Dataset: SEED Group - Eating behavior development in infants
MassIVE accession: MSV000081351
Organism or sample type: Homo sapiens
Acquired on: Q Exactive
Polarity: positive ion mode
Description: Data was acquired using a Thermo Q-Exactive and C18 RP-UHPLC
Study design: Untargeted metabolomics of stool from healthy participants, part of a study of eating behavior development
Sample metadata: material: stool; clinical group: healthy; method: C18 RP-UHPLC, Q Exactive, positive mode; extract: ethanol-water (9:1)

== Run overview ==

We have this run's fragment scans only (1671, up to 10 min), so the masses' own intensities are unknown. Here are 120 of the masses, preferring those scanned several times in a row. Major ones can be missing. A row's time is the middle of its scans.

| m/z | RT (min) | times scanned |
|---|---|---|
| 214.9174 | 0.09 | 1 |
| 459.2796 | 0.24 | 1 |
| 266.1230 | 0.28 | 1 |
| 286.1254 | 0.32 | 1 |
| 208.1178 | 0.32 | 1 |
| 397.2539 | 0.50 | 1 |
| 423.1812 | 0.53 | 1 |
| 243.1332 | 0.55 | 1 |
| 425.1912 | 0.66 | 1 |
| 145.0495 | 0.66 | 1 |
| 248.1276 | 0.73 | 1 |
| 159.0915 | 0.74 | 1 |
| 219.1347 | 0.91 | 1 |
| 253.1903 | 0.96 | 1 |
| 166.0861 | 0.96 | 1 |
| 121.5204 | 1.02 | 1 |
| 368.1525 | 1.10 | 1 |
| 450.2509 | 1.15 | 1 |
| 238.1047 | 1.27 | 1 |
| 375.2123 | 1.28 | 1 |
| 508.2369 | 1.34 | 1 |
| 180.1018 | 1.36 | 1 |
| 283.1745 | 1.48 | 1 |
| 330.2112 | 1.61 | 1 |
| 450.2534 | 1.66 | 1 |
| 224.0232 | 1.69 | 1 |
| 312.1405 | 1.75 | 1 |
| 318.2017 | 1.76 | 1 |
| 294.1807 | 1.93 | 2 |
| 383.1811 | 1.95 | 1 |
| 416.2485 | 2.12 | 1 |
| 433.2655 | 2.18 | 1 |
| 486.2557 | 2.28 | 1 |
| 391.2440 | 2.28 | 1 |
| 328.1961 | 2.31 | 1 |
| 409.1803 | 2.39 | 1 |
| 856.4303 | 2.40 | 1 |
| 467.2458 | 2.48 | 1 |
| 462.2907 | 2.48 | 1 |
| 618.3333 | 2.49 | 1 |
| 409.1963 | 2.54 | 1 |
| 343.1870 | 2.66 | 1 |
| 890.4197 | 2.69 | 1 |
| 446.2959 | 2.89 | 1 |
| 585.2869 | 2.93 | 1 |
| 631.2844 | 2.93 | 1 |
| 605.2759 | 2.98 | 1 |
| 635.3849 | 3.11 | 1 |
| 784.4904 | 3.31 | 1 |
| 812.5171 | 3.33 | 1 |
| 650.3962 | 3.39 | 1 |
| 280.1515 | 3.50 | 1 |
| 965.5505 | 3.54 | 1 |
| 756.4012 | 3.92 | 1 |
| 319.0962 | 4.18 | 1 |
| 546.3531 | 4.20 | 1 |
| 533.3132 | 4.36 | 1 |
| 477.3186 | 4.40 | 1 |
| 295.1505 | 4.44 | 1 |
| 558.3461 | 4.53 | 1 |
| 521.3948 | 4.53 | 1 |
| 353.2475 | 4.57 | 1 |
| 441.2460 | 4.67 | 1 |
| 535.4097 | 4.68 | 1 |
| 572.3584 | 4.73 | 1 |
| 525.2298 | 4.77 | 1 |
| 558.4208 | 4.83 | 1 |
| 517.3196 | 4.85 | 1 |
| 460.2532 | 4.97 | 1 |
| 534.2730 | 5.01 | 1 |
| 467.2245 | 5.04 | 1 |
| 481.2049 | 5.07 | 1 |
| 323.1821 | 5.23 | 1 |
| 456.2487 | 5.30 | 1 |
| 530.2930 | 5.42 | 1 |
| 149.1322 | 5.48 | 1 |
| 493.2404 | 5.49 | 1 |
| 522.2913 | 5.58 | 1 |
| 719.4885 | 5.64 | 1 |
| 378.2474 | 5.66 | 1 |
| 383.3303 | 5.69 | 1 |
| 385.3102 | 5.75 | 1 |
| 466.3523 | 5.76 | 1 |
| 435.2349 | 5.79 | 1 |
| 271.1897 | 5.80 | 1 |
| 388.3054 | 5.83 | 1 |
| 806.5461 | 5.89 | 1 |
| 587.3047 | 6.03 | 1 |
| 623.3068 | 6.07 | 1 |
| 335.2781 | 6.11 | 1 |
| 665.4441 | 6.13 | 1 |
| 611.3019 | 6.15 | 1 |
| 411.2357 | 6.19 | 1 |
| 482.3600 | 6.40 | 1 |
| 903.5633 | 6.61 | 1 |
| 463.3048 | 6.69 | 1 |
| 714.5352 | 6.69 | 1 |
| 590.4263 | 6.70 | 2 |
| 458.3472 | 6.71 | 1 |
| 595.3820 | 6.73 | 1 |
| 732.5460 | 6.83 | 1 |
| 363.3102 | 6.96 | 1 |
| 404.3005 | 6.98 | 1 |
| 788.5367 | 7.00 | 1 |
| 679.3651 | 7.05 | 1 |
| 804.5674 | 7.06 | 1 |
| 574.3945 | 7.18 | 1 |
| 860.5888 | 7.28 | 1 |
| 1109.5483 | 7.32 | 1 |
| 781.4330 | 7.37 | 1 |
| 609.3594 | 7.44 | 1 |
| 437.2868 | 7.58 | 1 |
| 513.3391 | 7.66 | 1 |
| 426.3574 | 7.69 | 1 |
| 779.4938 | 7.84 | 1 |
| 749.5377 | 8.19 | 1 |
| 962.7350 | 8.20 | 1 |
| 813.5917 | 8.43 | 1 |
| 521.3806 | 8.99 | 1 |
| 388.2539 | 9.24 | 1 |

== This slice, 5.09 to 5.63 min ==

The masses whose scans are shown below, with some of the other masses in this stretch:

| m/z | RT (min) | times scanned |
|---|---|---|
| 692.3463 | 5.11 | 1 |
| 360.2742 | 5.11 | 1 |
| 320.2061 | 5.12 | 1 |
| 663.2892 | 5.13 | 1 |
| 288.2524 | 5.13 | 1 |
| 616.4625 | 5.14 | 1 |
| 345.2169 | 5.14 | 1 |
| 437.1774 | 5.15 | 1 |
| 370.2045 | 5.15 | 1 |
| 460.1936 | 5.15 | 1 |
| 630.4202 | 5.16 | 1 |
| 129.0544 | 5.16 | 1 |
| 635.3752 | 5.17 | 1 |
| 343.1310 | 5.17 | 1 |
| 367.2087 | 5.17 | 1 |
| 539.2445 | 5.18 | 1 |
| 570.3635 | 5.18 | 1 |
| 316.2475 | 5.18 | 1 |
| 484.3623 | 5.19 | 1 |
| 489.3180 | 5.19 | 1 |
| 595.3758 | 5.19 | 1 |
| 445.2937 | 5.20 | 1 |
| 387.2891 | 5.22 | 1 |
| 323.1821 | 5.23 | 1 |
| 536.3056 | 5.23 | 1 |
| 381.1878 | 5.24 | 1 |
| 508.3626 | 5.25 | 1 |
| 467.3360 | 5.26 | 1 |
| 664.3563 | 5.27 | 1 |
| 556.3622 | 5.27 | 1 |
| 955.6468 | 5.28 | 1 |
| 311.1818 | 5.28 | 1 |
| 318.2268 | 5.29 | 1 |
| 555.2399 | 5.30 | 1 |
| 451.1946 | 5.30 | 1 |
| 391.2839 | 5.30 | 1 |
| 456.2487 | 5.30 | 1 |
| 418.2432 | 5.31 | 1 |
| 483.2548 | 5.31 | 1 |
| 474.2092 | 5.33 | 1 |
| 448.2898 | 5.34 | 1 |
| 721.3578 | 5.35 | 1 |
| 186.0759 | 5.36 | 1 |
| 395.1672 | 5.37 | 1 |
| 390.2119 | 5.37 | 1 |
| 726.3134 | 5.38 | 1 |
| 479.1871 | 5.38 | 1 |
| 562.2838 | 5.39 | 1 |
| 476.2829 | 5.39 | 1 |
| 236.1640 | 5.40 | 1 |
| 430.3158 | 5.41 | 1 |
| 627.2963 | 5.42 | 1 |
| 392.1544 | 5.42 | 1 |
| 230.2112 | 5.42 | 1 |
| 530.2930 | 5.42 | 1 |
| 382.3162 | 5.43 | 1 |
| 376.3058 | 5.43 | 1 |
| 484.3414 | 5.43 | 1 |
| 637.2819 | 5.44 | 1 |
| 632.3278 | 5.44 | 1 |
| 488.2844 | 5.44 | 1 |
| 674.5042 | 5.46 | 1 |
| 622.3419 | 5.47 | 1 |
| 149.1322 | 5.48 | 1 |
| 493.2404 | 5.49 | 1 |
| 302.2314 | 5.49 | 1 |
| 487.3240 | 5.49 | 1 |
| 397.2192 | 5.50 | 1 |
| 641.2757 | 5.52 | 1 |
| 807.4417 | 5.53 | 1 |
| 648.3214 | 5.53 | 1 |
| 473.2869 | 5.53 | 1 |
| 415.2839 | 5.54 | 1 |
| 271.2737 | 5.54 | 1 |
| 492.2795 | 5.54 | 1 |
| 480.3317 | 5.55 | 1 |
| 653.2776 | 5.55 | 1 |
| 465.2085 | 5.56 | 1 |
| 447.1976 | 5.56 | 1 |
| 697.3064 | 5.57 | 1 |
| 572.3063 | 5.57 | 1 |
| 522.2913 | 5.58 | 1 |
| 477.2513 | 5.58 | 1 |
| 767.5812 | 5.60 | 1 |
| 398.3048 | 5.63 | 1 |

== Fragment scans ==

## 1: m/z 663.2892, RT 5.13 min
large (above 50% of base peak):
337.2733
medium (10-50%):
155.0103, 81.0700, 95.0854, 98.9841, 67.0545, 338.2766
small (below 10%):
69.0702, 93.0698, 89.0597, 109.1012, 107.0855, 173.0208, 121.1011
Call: Low-mass fragments fit 121.1011 C9H13+, 109.1012 C8H13+, 107.0855 C8H11+, 95.0854 C7H11+, 93.0698 C7H9+, 89.0597 C4H9O2+, 81.0700 C6H9+, 69.0702 C5H9+, 67.0545 C5H7+.

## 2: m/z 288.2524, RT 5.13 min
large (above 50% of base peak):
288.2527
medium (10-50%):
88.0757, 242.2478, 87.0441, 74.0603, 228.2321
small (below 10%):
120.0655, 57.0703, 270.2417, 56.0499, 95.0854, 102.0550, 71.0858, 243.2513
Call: Likely formula C16H33NO3 ([M+H]+, ion C16H34NO3+). Class: Carboxylic acids and derivatives.
Peak formulas, by exact mass:
  m/z 288.2527 C16H34NO3+ (precursor)
  m/z 270.2417 C16H32NO2+ loss of H2O
  m/z 242.2478 C15H32NO+ loss of CH2O2
  m/z 228.2321 C14H30NO+ loss of C2H4O2
  m/z 120.0655 C4H10NO3+
  m/z 102.0550 C4H8NO2+
  m/z 95.0854 C7H11+
  m/z 88.0757 C4H10NO+
  m/z 87.0441 C4H7O2+
  m/z 74.0603 C3H8NO+
  m/z 71.0858 C5H11+
  m/z 57.0703 C4H9+
  m/z 56.0499 C3H6N+
Candidates for C16H33NO3 [M+H]+, with the chance of each:
  25% 2-[dodecyl(2-hydroxyethyl)amino]acetic acid, CCCCCCCCCCCCN(CCO)CC(=O)O
  75% not listed

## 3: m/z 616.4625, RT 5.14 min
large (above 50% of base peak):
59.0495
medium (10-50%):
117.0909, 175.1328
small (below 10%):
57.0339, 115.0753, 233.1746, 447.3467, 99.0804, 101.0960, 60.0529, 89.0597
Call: Likely PPG (10), CC(O)COC(C)COC(C)COC(C)COC(C)COC(C)COC(C)COC(C)COC(C)COC(C)CO (C30H62O11, [M+NH4]+). Class: Organooxygen compounds.
Peak formulas, by exact mass:
  m/z 233.1746 C12H25O4+
  m/z 175.1328 C9H19O3+
  m/z 117.0909 C6H13O2+
  m/z 115.0753 C6H11O2+
  m/z 59.0495 C3H7O+
  m/z 57.0339 C3H5O+
Candidates for C30H62O11 [M+NH4]+, with the chance of each:
  81% PPG (10), CC(O)COC(C)COC(C)COC(C)COC(C)COC(C)COC(C)COC(C)COC(C)COC(C)CO
  6% CC(O)COC(C)COC(C)COC(C)COC(C)COCC(C)OCC(C)OCC(C)OCC(C)OCC(C)O
  13% not listed

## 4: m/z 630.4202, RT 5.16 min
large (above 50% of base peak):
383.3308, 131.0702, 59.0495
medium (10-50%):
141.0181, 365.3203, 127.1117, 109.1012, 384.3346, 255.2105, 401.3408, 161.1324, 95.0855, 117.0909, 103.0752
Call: Composition C33H60NO10+; not identified further. This ion alone may not settle the call.
Peak formulas, by exact mass:
  m/z 401.3408 C27H45O2+
  m/z 255.2105 C19H27+
  m/z 161.1324 C12H17+
  m/z 141.0181 C6H5O4+
  m/z 131.0702 C6H11O3+
  m/z 127.1117 C8H15O+
  m/z 117.0909 C6H13O2+
  m/z 109.1012 C8H13+
  m/z 103.0752 C5H11O2+
  m/z 95.0855 C7H11+
  m/z 59.0495 C3H7O+

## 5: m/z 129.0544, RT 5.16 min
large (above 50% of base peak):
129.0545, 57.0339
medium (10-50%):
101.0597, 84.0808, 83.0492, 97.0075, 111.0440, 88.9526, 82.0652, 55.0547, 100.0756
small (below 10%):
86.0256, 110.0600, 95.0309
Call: Precursor loses H2O to 111.0440, CO to 101.0597, CH2O2 to 83.0492, C2H2O3 to 55.0547. Low-mass fragments fit 111.0440 C6H7O2+, 101.0597 C5H9O2+, 83.0492 C5H7O+, 57.0339 C3H5O+, 55.0547 C4H7+.

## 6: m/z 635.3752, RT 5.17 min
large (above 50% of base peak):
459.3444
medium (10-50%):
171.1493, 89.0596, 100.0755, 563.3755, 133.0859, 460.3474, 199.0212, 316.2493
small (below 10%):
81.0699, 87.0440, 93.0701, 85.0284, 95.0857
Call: Likely formula C33H56O10 ([M+Na]+, ion C33H56NaO10+).
Peak formulas, by exact mass:
  m/z 459.3444 C27H48NaO4+
  m/z 199.0212 C6H8NaO6+
  m/z 95.0857 C7H11+
  m/z 93.0701 C7H9+
  m/z 89.0596 C4H9O2+
  m/z 87.0440 C4H7O2+
  m/z 85.0284 C4H5O2+
  m/z 81.0699 C6H9+

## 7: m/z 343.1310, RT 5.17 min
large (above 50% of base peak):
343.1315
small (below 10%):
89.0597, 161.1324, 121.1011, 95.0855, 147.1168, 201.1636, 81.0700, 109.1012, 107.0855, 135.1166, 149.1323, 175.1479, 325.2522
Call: Low-mass fragments fit 161.1324 C12H17+, 149.1323 C11H17+, 147.1168 C11H15+, 135.1166 C10H15+, 121.1011 C9H13+, 109.1012 C8H13+, 107.0855 C8H11+, 95.0855 C7H11+, 89.0597 C4H9O2+, 81.0700 C6H9+. Often a marker: 89.0597 (polyethylene glycol unit); isomers are possible. Formula candidates: C16H24O6P+, score 0.11.

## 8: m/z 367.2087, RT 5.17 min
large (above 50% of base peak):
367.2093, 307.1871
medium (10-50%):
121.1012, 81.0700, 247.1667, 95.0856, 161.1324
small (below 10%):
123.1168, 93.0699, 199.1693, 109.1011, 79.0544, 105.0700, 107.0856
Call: Likely formula C18H32O6 ([M+Na]+, ion C18H32NaO6+).
Peak formulas, by exact mass:
  m/z 367.2093 C18H32NaO6+ (precursor)
  m/z 307.1871 C16H28NaO4+ loss of C2H4O2
  m/z 247.1667 C14H24NaO2+
  m/z 199.1693 C12H23O2+
  m/z 161.1324 C12H17+
  m/z 123.1168 C9H15+
  m/z 121.1012 C9H13+
  m/z 109.1011 C8H13+
  m/z 107.0856 C8H11+
  m/z 105.0700 C8H9+
  m/z 95.0856 C7H11+
  m/z 93.0699 C7H9+
  m/z 81.0700 C6H9+
  m/z 79.0544 C6H7+

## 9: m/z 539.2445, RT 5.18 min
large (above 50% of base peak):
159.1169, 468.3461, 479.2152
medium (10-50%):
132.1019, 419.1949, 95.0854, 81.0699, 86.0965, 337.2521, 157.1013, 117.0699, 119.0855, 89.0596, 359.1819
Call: Precursor loses C6H12O6 to 359.1819. Low-mass fragments fit 159.1169 C12H15+, 157.1013 C12H13+, 132.1019 C6H14NO2+, 119.0855 C9H11+, 117.0699 C9H9+, 95.0854 C7H11+, 89.0596 C4H9O2+, 86.0965 C5H12N+, 81.0699 C6H9+. Often a marker: 89.0596 (polyethylene glycol unit), 86.0965 (leucine or isoleucine immonium); isomers are possible.

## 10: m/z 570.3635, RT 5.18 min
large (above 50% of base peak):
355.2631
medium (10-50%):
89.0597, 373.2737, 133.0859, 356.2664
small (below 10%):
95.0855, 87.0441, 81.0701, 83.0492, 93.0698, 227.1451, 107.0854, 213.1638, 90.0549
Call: Low-mass fragments fit 107.0854 C8H11+, 95.0855 C7H11+, 93.0698 C7H9+, 90.0549 C3H8NO2+, 89.0597 C4H9O2+, 87.0441 C4H7O2+, 83.0492 C5H7O+, 81.0701 C6H9+. Often a marker: 89.0597 (polyethylene glycol unit); isomers are possible.

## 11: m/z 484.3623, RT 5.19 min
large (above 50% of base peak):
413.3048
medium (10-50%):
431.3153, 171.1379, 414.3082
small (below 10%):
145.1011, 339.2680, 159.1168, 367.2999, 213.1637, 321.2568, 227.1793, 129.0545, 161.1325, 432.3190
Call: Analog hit: trihydroxycholestanoic acid | CC(CCCC(C)C1CCC2C3C(O)CC4CC(O)CCC4(C)C3CC(O)C12C)C(=O)O | [M+NH4]+ | delta +15.9949 | +O. That gives C27H46O6 ([M+NH4]+). Most simply an extra oxygen (hydroxylated or oxidized form), position undetermined. The formula is firmer than the structure.
Peak formulas, by exact mass:
  m/z 431.3153 C27H43O4+ loss of 2 H2O + NH3
  m/z 413.3048 C27H41O3+
  m/z 227.1793 C17H23+
  m/z 213.1637 C16H21+
  m/z 161.1325 C12H17+
  m/z 159.1168 C12H15+
  m/z 145.1011 C11H13+

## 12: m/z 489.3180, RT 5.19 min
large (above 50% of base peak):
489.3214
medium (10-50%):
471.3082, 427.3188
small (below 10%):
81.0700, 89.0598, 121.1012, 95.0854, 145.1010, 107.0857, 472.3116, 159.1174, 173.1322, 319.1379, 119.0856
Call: Appears at about the same time as scan 11, and the two masses fit one molecule, C27H46O6, as [M+NH4]+ there and [M+Na]+ here. The ion is then C27H46NaO6+.
Peak formulas, by exact mass:
  m/z 489.3214 C27H46NaO6+ (precursor)
  m/z 471.3082 C27H44NaO5+ loss of H2O
  m/z 427.3188 C26H44NaO3+ loss of CH2O3
  m/z 173.1322 C13H17+
  m/z 159.1174 C12H15+
  m/z 145.1010 C11H13+
  m/z 121.1012 C9H13+
  m/z 119.0856 C9H11+
  m/z 107.0857 C8H11+
  m/z 95.0854 C7H11+
  m/z 81.0700 C6H9+

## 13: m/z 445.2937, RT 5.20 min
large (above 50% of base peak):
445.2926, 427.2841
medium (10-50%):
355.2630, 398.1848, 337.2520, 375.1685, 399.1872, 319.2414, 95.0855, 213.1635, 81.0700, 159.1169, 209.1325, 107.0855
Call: Likely formula C27H44O7 ([M+H-2H2O]+, ion C27H41O5+). Class: Steroids and steroid derivatives.
Peak formulas, by exact mass:
  m/z 445.2926 C27H41O5+ (precursor)
  m/z 427.2841 C27H39O4+ loss of H2O
  m/z 355.2630 C24H35O2+ loss of C3H6O3
  m/z 337.2520 C24H33O+
  m/z 319.2414 C24H31+
  m/z 213.1635 C16H21+
  m/z 209.1325 C16H17+
  m/z 159.1169 C12H15+
  m/z 107.0855 C8H11+
  m/z 95.0855 C7H11+
  m/z 81.0700 C6H9+
Candidates for C27H44O7 [M+H-2H2O]+, with the chance of each:
  7% CC(OC(=O)CCC(C)C1CCC2C3C(O)CC4CC(O)CCC4(C)C3CC(O)C12C)C(=O)O (in silico)
  4% COC(=O)COC(=O)CCC(C)C1CCC2C3C(O)CC4CC(O)CCC4(C)C3CC(O)C12C
  4% CCOC(=O)OC(=O)CCC(C)C1CCC2C3C(O)CC4CC(O)CCC4(C)C3CC(O)C12C
  85% not listed

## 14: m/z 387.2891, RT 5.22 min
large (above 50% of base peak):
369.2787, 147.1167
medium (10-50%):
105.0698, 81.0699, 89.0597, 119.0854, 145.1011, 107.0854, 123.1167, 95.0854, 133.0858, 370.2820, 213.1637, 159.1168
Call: [M+H-2H2O]+ of C25H42O5; a weak lead is Homocholic acid, CC(CCCC(=O)O)C1CCC2C3C(O)CC4CC(O)CCC4(C)C3CC(O)C12C or something close to it. Class: Steroids and steroid derivatives.
Peak formulas, by exact mass:
  m/z 369.2787 C25H37O2+ loss of H2O
  m/z 213.1637 C16H21+
  m/z 159.1168 C12H15+
  m/z 147.1167 C11H15+
  m/z 145.1011 C11H13+
  m/z 123.1167 C9H15+
  m/z 119.0854 C9H11+
  m/z 107.0854 C8H11+
  m/z 105.0698 C8H9+
  m/z 95.0854 C7H11+
  m/z 81.0699 C6H9+

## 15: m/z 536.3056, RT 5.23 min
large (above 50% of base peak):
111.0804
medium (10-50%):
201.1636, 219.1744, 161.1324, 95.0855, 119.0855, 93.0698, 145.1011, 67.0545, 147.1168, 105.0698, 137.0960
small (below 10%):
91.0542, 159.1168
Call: Likely formula C25H42O11 ([M+NH4]+, ion C25H46NO11+).
Peak formulas, by exact mass:
  m/z 219.1744 C15H23O+
  m/z 201.1636 C15H21+
  m/z 161.1324 C12H17+
  m/z 159.1168 C12H15+
  m/z 147.1168 C11H15+
  m/z 145.1011 C11H13+
  m/z 137.0960 C9H13O+
  m/z 119.0855 C9H11+
  m/z 111.0804 C7H11O+
  m/z 105.0698 C8H9+
  m/z 95.0855 C7H11+
  m/z 93.0698 C7H9+
  m/z 91.0542 C7H7+
  m/z 67.0545 C5H7+

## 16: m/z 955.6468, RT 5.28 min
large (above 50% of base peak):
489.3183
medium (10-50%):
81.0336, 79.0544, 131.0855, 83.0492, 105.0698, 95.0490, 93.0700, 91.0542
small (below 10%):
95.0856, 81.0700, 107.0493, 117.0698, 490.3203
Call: Likely formula C27H46O6 ([2M+Na]+, ion C54H92NaO12+). Class: Steroids and steroid derivatives. This ion alone may not settle the call.
Peak formulas, by exact mass:
  m/z 489.3183 C27H46NaO6+
  m/z 131.0855 C10H11+
  m/z 117.0698 C9H9+
  m/z 107.0493 C7H7O+
  m/z 105.0698 C8H9+
  m/z 95.0856 C7H11+
  m/z 95.0490 C6H7O+
  m/z 93.0700 C7H9+
  m/z 91.0542 C7H7+
  m/z 83.0492 C5H7O+
  m/z 81.0700 C6H9+
  m/z 81.0336 C5H5O+
  m/z 79.0544 C6H7+

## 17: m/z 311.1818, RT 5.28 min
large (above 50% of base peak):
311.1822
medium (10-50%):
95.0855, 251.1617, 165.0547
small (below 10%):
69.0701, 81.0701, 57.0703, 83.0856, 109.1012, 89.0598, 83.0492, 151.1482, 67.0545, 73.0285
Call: Precursor loses C2H4O2 to 251.1617. Low-mass fragments fit 151.1482 C11H19+, 109.1012 C8H13+, 95.0855 C7H11+, 89.0598 C4H9O2+, 83.0856 C6H11+, 83.0492 C5H7O+, 81.0701 C6H9+, 73.0285 C3H5O2+, 69.0701 C5H9+, 67.0545 C5H7+, 57.0703 C4H9+. Often a marker: 89.0598 (polyethylene glycol unit); isomers are possible.

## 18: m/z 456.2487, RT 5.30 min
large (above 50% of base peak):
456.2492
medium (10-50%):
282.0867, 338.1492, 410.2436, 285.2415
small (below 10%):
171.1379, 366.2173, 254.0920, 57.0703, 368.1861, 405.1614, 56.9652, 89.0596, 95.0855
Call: Tentative composition C25H34N3O5+.
Peak formulas, by exact mass:
  m/z 456.2492 C25H34N3O5+ (precursor)
  m/z 410.2436 C24H32N3O3+ loss of CH2O2
  m/z 368.1861 C22H26NO4+ loss of C3H8N2O
  m/z 366.2173 C22H28N3O2+ loss of C3H6O3
  m/z 338.1492 C19H20N3O3+
  m/z 282.0867 C15H12N3O3+
  m/z 254.0920 C14H12N3O2+
  m/z 171.1379 C10H19O2+
  m/z 95.0855 C7H11+
  m/z 57.0703 C4H9+

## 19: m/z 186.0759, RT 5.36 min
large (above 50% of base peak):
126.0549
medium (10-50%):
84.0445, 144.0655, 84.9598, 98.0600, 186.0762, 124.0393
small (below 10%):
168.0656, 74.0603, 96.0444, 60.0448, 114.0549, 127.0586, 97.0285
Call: Composition C8H12NO4+; not identified further.
Peak formulas, by exact mass:
  m/z 186.0762 C8H12NO4+ (precursor)
  m/z 168.0656 C8H10NO3+ loss of H2O
  m/z 144.0655 C6H10NO3+ loss of C2H2O
  m/z 126.0549 C6H8NO2+ loss of C2H4O2
  m/z 124.0393 C6H6NO2+ loss of C2H6O2
  m/z 98.0600 C5H8NO+ loss of C3H4O3
  m/z 96.0444 C5H6NO+ loss of C3H6O3
  m/z 84.0445 C4H6NO+
  m/z 74.0603 C3H8NO+
  m/z 60.0448 C2H6NO+
Candidates, with the chance of each:
  6% CC(=O)NC1C2OCC(O2)C(O)C1O as [M+H-H2O]+
  5% N-acetylglucosamine, CC(=O)NC1C(O)OC(CO)C(O)C1O as [M+H-2H2O]+
  3% CC(=O)NC1=CC(O)C(CO)OC1O as [M+H-H2O]+
  86% not listed

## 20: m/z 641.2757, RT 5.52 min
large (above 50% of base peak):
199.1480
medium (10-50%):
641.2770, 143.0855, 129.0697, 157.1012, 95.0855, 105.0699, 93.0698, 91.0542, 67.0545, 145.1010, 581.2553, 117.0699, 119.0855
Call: Precursor loses C2H4O2 to 581.2553. Formula candidates: C26H45N2O16+, score 0.59; C38H41O9+, score 0.10. If C26H45N2O16+: fragments: 581.2553 C24H41N2O14+, 199.1480 C15H19+, 157.1012 C12H13+, 145.1010 C11H13+, 143.0855 C11H11+, 129.0697 C10H9+, 119.0855 C9H11+, 117.0699 C9H9+, 105.0699 C8H9+, 95.0855 C7H11+, 93.0698 C7H9+, 91.0542 C7H7+, 67.0545 C5H7+.

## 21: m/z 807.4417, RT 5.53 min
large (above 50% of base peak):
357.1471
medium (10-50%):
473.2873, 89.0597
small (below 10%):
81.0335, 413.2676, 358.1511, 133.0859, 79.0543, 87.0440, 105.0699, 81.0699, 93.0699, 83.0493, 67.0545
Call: Low-mass fragments fit 105.0699 C8H9+, 89.0597 C4H9O2+, 87.0440 C4H7O2+, 81.0699 C6H9+, 81.0335 C5H5O+, 79.0543 C6H7+.

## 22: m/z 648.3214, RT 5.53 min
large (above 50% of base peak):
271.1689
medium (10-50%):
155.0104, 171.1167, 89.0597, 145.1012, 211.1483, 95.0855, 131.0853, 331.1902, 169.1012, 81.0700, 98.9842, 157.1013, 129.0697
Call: Tentative composition C30H50NO14+.
Peak formulas, by exact mass:
  m/z 331.1902 C20H27O4+
  m/z 271.1689 C18H23O2+
  m/z 211.1483 C16H19+
  m/z 171.1167 C13H15+
  m/z 169.1012 C13H13+
  m/z 157.1013 C12H13+
  m/z 145.1012 C11H13+
  m/z 131.0853 C10H11+
  m/z 129.0697 C10H9+
  m/z 95.0855 C7H11+
  m/z 89.0597 C4H9O2+
  m/z 81.0700 C6H9+

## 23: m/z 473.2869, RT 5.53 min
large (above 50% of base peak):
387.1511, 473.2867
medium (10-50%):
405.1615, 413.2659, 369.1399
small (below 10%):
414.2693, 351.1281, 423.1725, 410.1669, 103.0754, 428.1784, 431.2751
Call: Composition C26H42NaO6+; not identified further. This ion alone may not settle the call. Much of the strong signal is not assigned to this ion.

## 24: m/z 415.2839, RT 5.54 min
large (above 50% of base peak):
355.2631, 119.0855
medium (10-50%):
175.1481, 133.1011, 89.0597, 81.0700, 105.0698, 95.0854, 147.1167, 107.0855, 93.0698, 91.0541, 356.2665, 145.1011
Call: Tentative composition C26H39O4+. Class: Steroids and steroid derivatives.
Peak formulas, by exact mass:
  m/z 355.2631 C24H35O2+ loss of C2H4O2
  m/z 175.1481 C13H19+
  m/z 147.1167 C11H15+
  m/z 145.1011 C11H13+
  m/z 119.0855 C9H11+
  m/z 107.0855 C8H11+
  m/z 105.0698 C8H9+
  m/z 95.0854 C7H11+
  m/z 93.0698 C7H9+
  m/z 91.0541 C7H7+
  m/z 81.0700 C6H9+

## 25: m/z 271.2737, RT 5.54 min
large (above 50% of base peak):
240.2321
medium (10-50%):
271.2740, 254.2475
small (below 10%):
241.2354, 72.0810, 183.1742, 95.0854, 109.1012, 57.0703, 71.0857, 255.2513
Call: [M+H]+ of C16H34N2O; a weak lead is N-[3-(methylamino)propyl]dodecanamide, CCCCCCCCCCCC(=O)NCCCNC or something close to it.
Peak formulas, by exact mass:
  m/z 271.2740 C16H35N2O+ (precursor)
  m/z 254.2475 C16H32NO+ loss of NH3
  m/z 240.2321 C15H30NO+ loss of CH5N

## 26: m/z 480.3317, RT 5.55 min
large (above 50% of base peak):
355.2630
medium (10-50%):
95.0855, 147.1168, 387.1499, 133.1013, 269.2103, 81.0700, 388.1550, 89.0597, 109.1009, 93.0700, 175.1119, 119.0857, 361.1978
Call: Tentative composition C27H46NO6+.
Peak formulas, by exact mass:
  m/z 355.2630 C24H35O2+
  m/z 269.2103 C16H29O3+
  m/z 175.1119 C12H15O+
  m/z 147.1168 C11H15+
  m/z 119.0857 C9H11+
  m/z 109.1009 C8H13+
  m/z 95.0855 C7H11+
  m/z 93.0700 C7H9+
  m/z 81.0700 C6H9+

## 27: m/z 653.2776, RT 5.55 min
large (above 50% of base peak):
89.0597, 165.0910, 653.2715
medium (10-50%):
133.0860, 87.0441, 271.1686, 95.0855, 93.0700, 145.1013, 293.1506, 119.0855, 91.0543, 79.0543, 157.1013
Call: Low-mass fragments fit 157.1013 C12H13+, 145.1013 C11H13+, 119.0855 C9H11+, 95.0855 C7H11+, 93.0700 C7H9+, 91.0543 C7H7+, 89.0597 C4H9O2+, 87.0441 C4H7O2+, 79.0543 C6H7+. Often a marker: 91.0543 (benzyl or tropylium), 89.0597 (polyethylene glycol unit); isomers are possible. Formula candidates: C32H45O14+, score 0.27; C25H50O17P+, score 0.23; C27H45N2O16+, score 0.13.

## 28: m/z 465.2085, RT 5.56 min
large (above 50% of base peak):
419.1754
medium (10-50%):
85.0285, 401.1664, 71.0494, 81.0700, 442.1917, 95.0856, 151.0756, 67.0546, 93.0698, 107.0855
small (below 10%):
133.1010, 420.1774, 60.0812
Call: Low-mass fragments fit 107.0855 C8H11+, 95.0856 C7H11+, 93.0698 C7H9+, 85.0285 C4H5O2+, 81.0700 C6H9+, 71.0494 C4H7O+, 67.0546 C5H7+, 60.0812 C3H10N+. Often a marker: 85.0285 (the acylcarnitine marker); isomers are possible.

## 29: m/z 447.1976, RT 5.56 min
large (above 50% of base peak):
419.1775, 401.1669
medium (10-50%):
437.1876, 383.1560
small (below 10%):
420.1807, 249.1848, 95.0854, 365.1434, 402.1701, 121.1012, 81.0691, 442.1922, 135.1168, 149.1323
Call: Low-mass fragments fit 121.1012 C9H13+, 95.0854 C7H11+, 81.0691 C6H9+. Formula candidates: C19H31N2O10+, score 0.16.

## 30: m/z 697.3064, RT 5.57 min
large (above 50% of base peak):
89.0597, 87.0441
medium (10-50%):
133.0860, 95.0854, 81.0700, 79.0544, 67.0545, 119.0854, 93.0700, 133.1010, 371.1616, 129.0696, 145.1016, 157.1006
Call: Formula candidates: C34H49O15+, score 0.83. If right, neutral C34H48O15, [M+H]+. If C34H49O15+: assigned ions: 157.1006 C12H13+, 145.1016 C11H13+, 129.0696 C10H9+, 119.0854 C9H11+, 95.0854 C7H11+, 93.0700 C7H9+, 89.0597 C4H9O2+, 87.0441 C4H7O2+, 81.0700 C6H9+, 79.0544 C6H7+, 67.0545 C5H7+.

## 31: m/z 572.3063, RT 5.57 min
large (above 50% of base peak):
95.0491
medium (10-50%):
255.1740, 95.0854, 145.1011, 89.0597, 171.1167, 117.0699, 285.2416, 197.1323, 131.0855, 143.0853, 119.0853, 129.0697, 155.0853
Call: Likely formula C28H42O11 ([M+NH4]+, ion C28H46NO11+). This ion alone may not settle the call.
Peak formulas, by exact mass:
  m/z 285.2416 C17H33O3+
  m/z 255.1740 C18H23O+
  m/z 197.1323 C15H17+
  m/z 171.1167 C13H15+
  m/z 155.0853 C12H11+
  m/z 145.1011 C11H13+
  m/z 143.0853 C11H11+
  m/z 131.0855 C10H11+
  m/z 129.0697 C10H9+
  m/z 119.0853 C9H11+
  m/z 117.0699 C9H9+
  m/z 95.0854 C7H11+
  m/z 95.0491 C6H7O+
  m/z 89.0597 C4H9O2+

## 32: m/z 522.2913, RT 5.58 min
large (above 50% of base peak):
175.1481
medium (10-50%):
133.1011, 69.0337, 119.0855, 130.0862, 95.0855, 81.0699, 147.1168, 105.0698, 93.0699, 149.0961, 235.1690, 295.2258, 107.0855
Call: Tentative composition C24H44NO11+.
Peak formulas, by exact mass:
  m/z 295.2258 C18H31O3+
  m/z 235.1690 C15H23O2+
  m/z 175.1481 C13H19+
  m/z 149.0961 C10H13O+
  m/z 147.1168 C11H15+
  m/z 119.0855 C9H11+
  m/z 107.0855 C8H11+
  m/z 105.0698 C8H9+
  m/z 95.0855 C7H11+
  m/z 93.0699 C7H9+
  m/z 81.0699 C6H9+
  m/z 69.0337 C4H5O+

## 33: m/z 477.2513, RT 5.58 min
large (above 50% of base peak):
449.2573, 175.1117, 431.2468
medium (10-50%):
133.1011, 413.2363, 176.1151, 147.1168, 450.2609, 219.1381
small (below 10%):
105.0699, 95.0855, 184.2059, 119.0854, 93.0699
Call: Precursor loses CO to 449.2573, CH2O2 to 431.2468, CH2O2 + H2O to 413.2363. Low-mass fragments fit 147.1168 C11H15+, 119.0854 C9H11+, 105.0699 C8H9+, 95.0855 C7H11+, 93.0699 C7H9+. Formula candidates: C26H38ClN2O4+, score 0.20; C25H38N2O5P+, score 0.18.

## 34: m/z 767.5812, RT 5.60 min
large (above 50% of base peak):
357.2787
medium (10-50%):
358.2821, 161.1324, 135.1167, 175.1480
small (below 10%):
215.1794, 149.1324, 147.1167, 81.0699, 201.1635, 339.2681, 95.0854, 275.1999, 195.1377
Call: [M+H]+ of C48H78O7; a weak lead is CC(CCC(=O)OC1CCC2(C)C(CCC3C2CC(O)C2(C)C(C(C)CCC(=O)O)CCC32)C1)C1CCC2C3CCC4CC(O)CCC4(C)C3CC(O)C12C or something close to it. Class: Steroids and steroid derivatives.
Peak formulas, by exact mass:
  m/z 357.2787 C24H37O2+
  m/z 339.2681 C24H35O+
  m/z 275.1999 C18H27O2+
  m/z 215.1794 C16H23+
  m/z 201.1635 C15H21+
  m/z 195.1377 C12H19O2+
  m/z 175.1480 C13H19+
  m/z 161.1324 C12H17+
  m/z 149.1324 C11H17+
  m/z 147.1167 C11H15+
  m/z 135.1167 C10H15+
  m/z 95.0854 C7H11+
  m/z 81.0699 C6H9+

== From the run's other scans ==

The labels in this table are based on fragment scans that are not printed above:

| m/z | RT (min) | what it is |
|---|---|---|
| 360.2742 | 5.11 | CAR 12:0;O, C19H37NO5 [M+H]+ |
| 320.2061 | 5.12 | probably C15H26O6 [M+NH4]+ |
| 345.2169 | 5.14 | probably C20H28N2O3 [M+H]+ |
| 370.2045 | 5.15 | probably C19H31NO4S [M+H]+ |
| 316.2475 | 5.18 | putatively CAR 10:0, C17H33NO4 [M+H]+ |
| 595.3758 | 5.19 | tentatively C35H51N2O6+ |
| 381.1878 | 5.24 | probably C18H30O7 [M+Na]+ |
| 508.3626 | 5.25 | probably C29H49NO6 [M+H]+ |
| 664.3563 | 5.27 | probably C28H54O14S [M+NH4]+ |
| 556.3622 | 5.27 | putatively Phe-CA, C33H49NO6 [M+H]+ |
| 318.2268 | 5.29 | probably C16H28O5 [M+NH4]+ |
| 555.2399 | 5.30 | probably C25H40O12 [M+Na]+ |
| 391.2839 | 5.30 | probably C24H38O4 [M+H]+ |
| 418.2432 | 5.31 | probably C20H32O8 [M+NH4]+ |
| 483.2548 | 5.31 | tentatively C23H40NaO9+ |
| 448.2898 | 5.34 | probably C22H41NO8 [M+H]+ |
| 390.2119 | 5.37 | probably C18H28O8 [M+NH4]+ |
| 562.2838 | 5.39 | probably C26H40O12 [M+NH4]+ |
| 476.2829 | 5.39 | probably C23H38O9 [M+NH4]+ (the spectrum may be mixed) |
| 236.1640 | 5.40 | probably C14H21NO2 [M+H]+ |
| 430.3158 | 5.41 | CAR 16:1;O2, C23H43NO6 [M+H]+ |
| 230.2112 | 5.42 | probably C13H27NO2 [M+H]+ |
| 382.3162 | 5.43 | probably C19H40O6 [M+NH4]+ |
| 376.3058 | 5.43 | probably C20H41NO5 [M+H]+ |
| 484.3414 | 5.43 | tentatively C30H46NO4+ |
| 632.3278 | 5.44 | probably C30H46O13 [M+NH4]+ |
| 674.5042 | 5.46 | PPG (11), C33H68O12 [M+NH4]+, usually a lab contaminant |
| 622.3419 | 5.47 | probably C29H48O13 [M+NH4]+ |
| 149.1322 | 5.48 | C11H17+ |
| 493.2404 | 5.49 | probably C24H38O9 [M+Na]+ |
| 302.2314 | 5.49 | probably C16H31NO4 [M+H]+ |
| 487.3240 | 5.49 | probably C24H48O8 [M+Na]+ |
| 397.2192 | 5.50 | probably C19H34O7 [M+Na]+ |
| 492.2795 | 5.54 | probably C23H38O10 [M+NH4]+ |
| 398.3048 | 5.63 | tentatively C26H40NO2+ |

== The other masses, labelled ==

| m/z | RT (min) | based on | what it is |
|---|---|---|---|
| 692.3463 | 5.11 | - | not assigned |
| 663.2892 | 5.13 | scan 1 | not assigned |
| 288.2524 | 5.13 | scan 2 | probably C16H33NO3 [M+H]+ |
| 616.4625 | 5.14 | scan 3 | likely PPG (10), C30H62O11 [M+NH4]+, usually a lab contaminant |
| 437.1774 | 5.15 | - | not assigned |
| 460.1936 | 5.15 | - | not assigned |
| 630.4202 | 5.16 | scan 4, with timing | probably [M+NH4]+ of the molecule that gives 635.3752 (C33H56O10) |
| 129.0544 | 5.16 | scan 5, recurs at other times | not assigned (perhaps background, or a peak's tail) |
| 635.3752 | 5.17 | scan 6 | probably C33H56O10 [M+Na]+ |
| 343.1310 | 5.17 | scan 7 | not assigned |
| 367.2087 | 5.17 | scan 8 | probably C18H32O6 [M+Na]+ |
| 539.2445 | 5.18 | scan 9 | not assigned |
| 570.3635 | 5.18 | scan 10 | not assigned |
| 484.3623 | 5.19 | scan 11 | probably C27H46O6 [M+NH4]+ |
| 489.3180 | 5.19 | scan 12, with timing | probably [M+Na]+ of the molecule that gives 484.3623 (C27H46O6) |
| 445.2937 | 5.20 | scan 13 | probably C27H44O7 [M+H-2H2O]+ |
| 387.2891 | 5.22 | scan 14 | tentatively Homocholic acid or an isomer, C25H42O5 [M+H-2H2O]+ |
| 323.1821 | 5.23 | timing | probably [M+Na]+ of the molecule that gives 318.2268 (C16H28O5) |
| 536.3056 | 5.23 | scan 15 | probably C25H42O11 [M+NH4]+ |
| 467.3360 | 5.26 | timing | probably [M+H]+ of the molecule that gives 484.3623 (C27H46O6) |
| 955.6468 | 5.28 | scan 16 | probably C27H46O6 [2M+Na]+ |
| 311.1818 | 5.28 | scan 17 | not assigned |
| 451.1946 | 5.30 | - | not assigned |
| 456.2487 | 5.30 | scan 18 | tentatively C25H34N3O5+ |
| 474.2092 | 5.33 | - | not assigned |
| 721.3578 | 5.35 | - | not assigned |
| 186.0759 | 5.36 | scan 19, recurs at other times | C8H12NO4+ (perhaps background, or a peak's tail) |
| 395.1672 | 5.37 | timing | probably [M+Na]+ of the molecule that gives 390.2119 (C18H28O8) |
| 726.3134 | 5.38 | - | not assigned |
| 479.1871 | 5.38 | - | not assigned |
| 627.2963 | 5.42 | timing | probably [M+Na]+ of the molecule that gives 622.3419 (C29H48O13) |
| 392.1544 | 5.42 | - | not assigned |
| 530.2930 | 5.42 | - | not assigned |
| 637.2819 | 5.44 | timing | probably [M+Na]+ of the molecule that gives 632.3278 (C30H46O13) |
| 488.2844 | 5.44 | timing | probably [M+NH4]+ of the molecule that gives 493.2404 (C24H38O9) |
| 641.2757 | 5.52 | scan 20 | not assigned |
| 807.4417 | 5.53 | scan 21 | not assigned |
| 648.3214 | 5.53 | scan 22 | tentatively C30H50NO14+ |
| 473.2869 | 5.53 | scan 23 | probably C26H42NaO6+ (the spectrum may be mixed) |
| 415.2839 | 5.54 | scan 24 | tentatively C26H39O4+ |
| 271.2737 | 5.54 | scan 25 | tentatively N-[3-(methylamino)propyl]dodecanamide or an isomer, C16H34N2O [M+H]+, usually a lab contaminant |
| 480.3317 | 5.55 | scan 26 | tentatively C27H46NO6+ |
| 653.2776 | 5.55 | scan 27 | not assigned |
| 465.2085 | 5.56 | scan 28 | not assigned |
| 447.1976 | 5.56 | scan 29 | not assigned |
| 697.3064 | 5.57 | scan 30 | not assigned |
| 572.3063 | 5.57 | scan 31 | probably C28H42O11 [M+NH4]+ |
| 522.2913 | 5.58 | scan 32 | tentatively C24H44NO11+ |
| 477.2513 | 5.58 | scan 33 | not assigned |
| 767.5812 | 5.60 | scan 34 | tentatively CC(CCC(=O)OC1CCC2(C)C(CCC3C2CC(O)C2(C)C(C(C)CCC(=O)O)CCC32)C1)C1CCC2C3CCC4CC(O)CCC4(C)C3CC(O)C12C or an isomer, C48H78O7 [M+H]+ |

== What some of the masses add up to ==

- At 5.17 min, 2 masses probably come from one molecule, C33H56O10: 635.3752 [M+Na]+ and 630.4202 [M+NH4]+.
- At 5.19 min, 3 masses probably come from one molecule, C27H46O6: 484.3623 [M+NH4]+, 467.3360 [M+H]+ and 489.3180 [M+Na]+.
- At 5.29 min, 2 masses probably come from one molecule, C16H28O5: 318.2268 [M+NH4]+ and 323.1821 [M+Na]+.
- At 5.37 min, 2 masses probably come from one molecule, C18H28O8: 390.2119 [M+NH4]+ and 395.1672 [M+Na]+.
- At 5.44 min, 2 masses probably come from one molecule, C30H46O13: 632.3278 [M+NH4]+ and 637.2819 [M+Na]+.
- At 5.47 min, 2 masses probably come from one molecule, C29H48O13: 622.3419 [M+NH4]+ and 627.2963 [M+Na]+.
- At 5.49 min, 2 masses probably come from one molecule, C24H38O9: 493.2404 [M+Na]+ and 488.2844 [M+NH4]+.